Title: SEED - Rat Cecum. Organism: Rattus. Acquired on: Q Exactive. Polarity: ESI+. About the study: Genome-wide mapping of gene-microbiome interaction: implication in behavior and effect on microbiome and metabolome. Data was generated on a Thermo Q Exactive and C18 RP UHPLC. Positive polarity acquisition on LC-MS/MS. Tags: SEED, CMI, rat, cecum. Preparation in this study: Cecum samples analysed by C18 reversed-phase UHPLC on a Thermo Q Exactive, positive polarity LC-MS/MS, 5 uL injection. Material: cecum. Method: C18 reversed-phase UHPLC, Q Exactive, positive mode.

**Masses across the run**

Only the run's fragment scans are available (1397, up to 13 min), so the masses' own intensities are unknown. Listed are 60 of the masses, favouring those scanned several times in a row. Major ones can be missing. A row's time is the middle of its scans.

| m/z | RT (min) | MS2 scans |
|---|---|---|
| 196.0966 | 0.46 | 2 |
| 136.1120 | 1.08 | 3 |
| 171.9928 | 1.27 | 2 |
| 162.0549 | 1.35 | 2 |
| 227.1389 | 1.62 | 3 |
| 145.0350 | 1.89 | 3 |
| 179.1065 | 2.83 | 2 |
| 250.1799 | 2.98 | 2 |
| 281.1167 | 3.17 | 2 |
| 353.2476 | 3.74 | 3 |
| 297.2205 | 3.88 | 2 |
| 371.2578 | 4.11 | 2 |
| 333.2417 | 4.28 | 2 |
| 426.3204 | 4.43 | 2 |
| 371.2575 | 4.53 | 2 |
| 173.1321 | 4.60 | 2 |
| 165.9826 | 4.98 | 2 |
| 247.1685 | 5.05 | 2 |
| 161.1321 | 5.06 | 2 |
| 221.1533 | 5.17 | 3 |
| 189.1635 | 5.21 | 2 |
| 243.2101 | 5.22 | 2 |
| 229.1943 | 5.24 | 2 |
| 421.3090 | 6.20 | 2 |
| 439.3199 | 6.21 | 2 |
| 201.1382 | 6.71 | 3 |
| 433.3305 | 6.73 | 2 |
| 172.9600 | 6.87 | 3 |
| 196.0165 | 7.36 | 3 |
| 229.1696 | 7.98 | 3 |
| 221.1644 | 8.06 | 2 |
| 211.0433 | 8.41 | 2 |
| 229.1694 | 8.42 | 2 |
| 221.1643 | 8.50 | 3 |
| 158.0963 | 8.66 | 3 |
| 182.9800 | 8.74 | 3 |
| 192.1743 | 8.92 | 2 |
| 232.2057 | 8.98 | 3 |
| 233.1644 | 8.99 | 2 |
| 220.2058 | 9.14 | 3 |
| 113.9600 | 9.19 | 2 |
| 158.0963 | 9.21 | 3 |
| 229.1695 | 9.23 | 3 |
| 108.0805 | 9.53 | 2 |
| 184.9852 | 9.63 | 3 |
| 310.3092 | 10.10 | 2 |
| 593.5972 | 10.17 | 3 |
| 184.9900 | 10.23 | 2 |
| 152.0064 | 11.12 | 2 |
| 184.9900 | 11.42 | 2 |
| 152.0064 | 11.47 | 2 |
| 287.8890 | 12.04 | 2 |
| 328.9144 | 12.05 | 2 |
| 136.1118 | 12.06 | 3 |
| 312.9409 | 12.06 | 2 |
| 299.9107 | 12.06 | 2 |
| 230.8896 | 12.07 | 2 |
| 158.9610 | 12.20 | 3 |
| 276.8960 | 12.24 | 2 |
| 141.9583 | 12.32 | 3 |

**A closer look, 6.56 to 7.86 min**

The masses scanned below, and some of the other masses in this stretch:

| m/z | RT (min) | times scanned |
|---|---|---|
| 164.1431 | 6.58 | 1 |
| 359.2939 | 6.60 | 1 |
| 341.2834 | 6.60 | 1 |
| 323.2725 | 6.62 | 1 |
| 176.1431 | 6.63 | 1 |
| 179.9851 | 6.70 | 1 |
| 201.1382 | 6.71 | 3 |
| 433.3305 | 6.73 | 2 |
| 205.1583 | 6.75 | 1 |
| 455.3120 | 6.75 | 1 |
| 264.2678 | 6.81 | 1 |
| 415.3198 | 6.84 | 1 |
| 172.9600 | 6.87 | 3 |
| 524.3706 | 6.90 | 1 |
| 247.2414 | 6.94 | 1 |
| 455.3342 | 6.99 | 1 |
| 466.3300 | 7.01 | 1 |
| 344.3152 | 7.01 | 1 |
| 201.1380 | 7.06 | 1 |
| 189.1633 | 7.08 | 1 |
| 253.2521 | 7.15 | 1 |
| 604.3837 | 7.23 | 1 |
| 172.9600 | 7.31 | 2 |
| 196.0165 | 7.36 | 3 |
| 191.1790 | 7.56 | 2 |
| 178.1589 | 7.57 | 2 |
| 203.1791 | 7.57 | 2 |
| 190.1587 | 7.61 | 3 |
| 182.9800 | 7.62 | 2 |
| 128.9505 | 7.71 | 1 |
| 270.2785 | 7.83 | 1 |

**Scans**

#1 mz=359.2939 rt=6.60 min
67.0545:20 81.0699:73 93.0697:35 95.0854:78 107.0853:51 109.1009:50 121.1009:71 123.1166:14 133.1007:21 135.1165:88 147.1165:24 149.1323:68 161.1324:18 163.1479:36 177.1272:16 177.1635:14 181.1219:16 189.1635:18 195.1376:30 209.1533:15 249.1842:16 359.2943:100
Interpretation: C24H40O3, seen as [M+H-H2O]+. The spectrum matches Lithocholic acid, CC(CCC(=O)O)C1CCC2C3CCC4CC(O)CCC4(C)C3CCC12C (MSI level 2). Isomers are not excluded. Belongs to Steroids and steroid derivatives.
Fragment ions: 67.0545: C5H7+; 81.0699: C6H9+; 93.0697: C7H9+; 95.0854: C7H11+; 107.0853: C8H11+; 109.1009: C8H13+; 121.1009: C9H13+; 123.1166: C9H15+; 133.1007: C10H13+; 135.1165: C10H15+; 147.1165: C11H15+; 149.1323: C11H17+; 161.1324: C12H17+; 163.1479: C12H19+; 177.1272: C12H17O+; 177.1635: C13H21+; 181.1219: C11H17O2+; 189.1635: C14H21+; 195.1376: C12H19O2+; 209.1533: C13H21O2+; 249.1842: C16H25O2+; 359.2943: precursor

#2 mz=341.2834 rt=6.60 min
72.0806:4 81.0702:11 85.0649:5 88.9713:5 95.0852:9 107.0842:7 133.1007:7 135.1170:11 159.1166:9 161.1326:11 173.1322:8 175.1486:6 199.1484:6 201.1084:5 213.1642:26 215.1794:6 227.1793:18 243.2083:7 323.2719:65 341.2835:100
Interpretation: Composition C24H37O+; not identified further. Likely class: Steroids and steroid derivatives.
Fragment ions: 81.0702: C6H9+; 85.0649: C5H9O+; 95.0852: C7H11+; 133.1007: C10H13+; 135.1170: C10H15+; 159.1166: C12H15+; 161.1326: C12H17+; 173.1322: C13H17+; 175.1486: C13H19+; 199.1484: C15H19+; 213.1642: C16H21+; 215.1794: C16H23+; 227.1793: C17H23+; 323.2719: C24H35+ loss of H2O; 341.2835: precursor

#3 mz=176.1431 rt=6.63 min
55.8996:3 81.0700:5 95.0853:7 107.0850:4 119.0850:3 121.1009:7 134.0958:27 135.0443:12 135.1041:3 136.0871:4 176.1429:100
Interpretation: Composition C12H18N+; not identified further.
Fragment ions: 81.0700: C6H9+ loss of C6H9N; 95.0853: C7H11+ loss of C5H7N; 107.0850: C8H11+ loss of C4H7N; 119.0850: C9H11+ loss of C3H7N; 121.1009: C9H13+ loss of C3H5N; 134.0958: C9H12N+ loss of C3H6; 135.1041: C9H13N+•; 176.1429: precursor

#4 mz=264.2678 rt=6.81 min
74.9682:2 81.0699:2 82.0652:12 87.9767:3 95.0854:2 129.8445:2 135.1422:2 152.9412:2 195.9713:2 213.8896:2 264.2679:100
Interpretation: Composition C18H34N+; not identified further.
Fragment ions: 81.0699: C6H9+; 82.0652: C5H8N+; 95.0854: C7H11+; 264.2679: precursor

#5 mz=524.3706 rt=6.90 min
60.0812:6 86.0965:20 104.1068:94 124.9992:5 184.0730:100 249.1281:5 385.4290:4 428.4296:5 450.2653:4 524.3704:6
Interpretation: [M+H]+ of LPC 18:0, C26H54NO7P (rule-based lipid annotation).
Fragment ions: 60.0812: C3H10N+; 86.0965: C5H12N+; 104.1068: C5H14NO+; 124.9992: C2H6O4P+; 184.0730: C5H15NO4P+; 524.3704: precursor

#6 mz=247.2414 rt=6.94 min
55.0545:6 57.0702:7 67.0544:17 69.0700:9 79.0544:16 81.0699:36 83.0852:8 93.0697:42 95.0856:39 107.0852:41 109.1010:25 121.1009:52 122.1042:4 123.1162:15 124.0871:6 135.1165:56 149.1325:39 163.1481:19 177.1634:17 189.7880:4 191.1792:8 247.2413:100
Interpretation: Composition C18H31+; not identified further.
Fragment ions: 55.0545: C4H7+; 57.0702: C4H9+; 67.0544: C5H7+; 69.0700: C5H9+; 79.0544: C6H7+; 81.0699: C6H9+; 83.0852: C6H11+; 93.0697: C7H9+; 95.0856: C7H11+; 107.0852: C8H11+; 109.1010: C8H13+; 121.1009: C9H13+; 123.1162: C9H15+; 135.1165: C10H15+; 149.1325: C11H17+ loss of C7H14; 163.1481: C12H19+ loss of C6H12; 177.1634: C13H21+ loss of C5H10; 191.1792: C14H23+ loss of C4H8; 247.2413: precursor

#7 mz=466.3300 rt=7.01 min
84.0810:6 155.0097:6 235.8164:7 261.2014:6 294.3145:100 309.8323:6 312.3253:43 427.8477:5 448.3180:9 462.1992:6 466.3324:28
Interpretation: Likely formula C23H48NO6P ([M+H]+, ion C23H49NO6P+). Likely class: Glycerophospholipids.
Fragment ions: 84.0810: C5H10N+; 155.0097: C3H8O5P+; 294.3145: C20H40N+; 312.3253: C20H42NO+; 448.3180: C23H47NO5P+ loss of H2O; 466.3324: precursor

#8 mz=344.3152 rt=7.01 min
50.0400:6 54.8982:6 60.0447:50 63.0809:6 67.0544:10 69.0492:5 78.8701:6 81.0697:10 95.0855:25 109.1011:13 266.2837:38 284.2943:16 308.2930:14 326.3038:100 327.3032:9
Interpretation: [M+H]+ of Cer 20:0;O2, C20H41NO3.
Fragment ions: 60.0447: C2H6NO+; 67.0544: C5H7+; 81.0697: C6H9+; 95.0855: C7H11+; 109.1011: C8H13+; 266.2837: C18H36N+ loss of C2H6O3; 284.2943: C18H38NO+ loss of C2H4O2; 308.2930: C20H38NO+ loss of 2 H2O; 326.3038: C20H40NO2+ loss of H2O

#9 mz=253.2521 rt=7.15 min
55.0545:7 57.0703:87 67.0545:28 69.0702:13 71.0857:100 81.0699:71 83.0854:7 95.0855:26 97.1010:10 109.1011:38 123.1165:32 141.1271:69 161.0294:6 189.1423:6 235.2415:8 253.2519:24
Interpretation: Composition C17H33O+; not identified further. Likely class: Fatty Acyls.
Fragment ions: 55.0545: C4H7+; 57.0703: C4H9+; 67.0545: C5H7+; 69.0702: C5H9+; 71.0857: C5H11+; 81.0699: C6H9+; 83.0854: C6H11+; 95.0855: C7H11+; 97.1010: C7H13+; 109.1011: C8H13+; 123.1165: C9H15+; 141.1271: C9H17O+; 235.2415: C17H31+ loss of H2O; 253.2519: precursor

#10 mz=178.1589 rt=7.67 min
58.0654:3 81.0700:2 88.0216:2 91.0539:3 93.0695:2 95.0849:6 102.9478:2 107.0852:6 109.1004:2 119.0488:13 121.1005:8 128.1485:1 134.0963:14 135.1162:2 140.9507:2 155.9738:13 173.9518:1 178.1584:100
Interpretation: Composition C12H20N+; not identified further.
Fragment ions: 58.0654: C3H8N+; 81.0700: C6H9+ loss of C6H11N; 91.0539: C7H7+ loss of C5H13N; 93.0695: C7H9+ loss of C5H11N; 95.0849: C7H11+ loss of C5H9N; 107.0852: C8H11+ loss of C4H9N; 109.1004: C8H13+ loss of C4H7N; 121.1005: C9H13+ loss of C3H7N; 134.0963: C9H12N+ loss of C3H8; 135.1162: C10H15+ loss of C2H5N; 178.1584: precursor

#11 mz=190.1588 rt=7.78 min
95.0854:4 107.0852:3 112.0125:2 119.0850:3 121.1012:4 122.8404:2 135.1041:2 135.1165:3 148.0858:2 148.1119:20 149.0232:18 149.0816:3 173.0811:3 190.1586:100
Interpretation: Composition C13H20N+; not identified further.
Fragment ions: 95.0854: C7H11+ loss of C6H9N; 107.0852: C8H11+ loss of C5H9N; 119.0850: C9H11+ loss of C4H9N; 121.1012: C9H13+ loss of C4H7N; 135.1165: C10H15+ loss of C3H5N; 148.1119: C10H14N+ loss of C3H6; 190.1586: precursor

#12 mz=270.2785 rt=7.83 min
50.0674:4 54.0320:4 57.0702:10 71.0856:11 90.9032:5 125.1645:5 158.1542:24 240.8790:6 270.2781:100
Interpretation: Likely formula C17H35NO ([M+H]+, ion C17H36NO+).
Candidates for C17H35NO [M+H]+, with the chance of each: N,N-bis(2-ethylhexyl)formamide, CCCCC(CC)CN(C=O)CC(CC)CCCC (28%); N,N-dioctylformamide, CCCCCCCCN(C=O)CCCCCCCC (6%); N-octylnonanamide, CCCCCCCCNC(=O)CCCCCCCC (4%); other (62%)
Fragment ions: 57.0702: C4H9+; 71.0856: C5H11+; 158.1542: C9H20NO+; 270.2781: precursor

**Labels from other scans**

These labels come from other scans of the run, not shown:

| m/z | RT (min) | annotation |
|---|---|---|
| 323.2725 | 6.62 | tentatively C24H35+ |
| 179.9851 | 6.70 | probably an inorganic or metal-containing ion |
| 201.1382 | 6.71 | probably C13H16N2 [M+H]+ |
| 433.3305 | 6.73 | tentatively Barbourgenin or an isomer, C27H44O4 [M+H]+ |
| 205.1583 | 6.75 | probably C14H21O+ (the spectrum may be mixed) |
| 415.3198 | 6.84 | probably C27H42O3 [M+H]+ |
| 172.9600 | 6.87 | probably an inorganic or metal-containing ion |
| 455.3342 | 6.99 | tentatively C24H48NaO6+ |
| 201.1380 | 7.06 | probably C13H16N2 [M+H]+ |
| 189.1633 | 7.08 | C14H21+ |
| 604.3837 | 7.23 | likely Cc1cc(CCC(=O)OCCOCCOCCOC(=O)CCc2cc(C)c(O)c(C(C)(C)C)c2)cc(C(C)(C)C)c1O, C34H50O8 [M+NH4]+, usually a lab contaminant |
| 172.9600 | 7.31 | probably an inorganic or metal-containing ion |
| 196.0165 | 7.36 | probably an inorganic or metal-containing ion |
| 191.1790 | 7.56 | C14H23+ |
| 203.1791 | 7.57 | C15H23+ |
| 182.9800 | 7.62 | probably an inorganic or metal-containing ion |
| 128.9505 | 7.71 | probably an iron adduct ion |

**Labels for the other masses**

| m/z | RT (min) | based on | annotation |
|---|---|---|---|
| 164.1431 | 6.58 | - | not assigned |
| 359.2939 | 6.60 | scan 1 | putatively Lithocholic acid, C24H40O3 [M+H-H2O]+ |
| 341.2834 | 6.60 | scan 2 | C24H37O+ |
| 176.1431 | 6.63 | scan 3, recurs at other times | C12H18N+ (perhaps background, or a peak's tail) |
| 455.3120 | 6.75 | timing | probably [M+Na]+ of the molecule that gives 433.3305 (tentatively Barbourgenin or an isomer) |
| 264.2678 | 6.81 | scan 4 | C18H34N+ |
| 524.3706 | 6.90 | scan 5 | LPC 18:0, C26H54NO7P [M+H]+ |
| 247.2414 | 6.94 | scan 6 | C18H31+ |
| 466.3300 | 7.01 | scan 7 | probably C23H48NO6P [M+H]+ |
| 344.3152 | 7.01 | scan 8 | Cer 20:0;O2, C20H41NO3 [M+H]+ |
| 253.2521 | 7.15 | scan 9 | C17H33O+ |
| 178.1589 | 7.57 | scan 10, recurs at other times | C12H20N+ (perhaps background, or a peak's tail) |
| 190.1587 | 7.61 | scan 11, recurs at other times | C13H20N+ (perhaps background, or a peak's tail) |
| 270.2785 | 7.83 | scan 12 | probably C17H35NO [M+H]+ |

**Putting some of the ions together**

- At 6.73 min, 2 masses probably come from one molecule, tentatively Barbourgenin or an isomer (C27H44O4): 433.3305 [M+H]+ and 455.3120 [M+Na]+.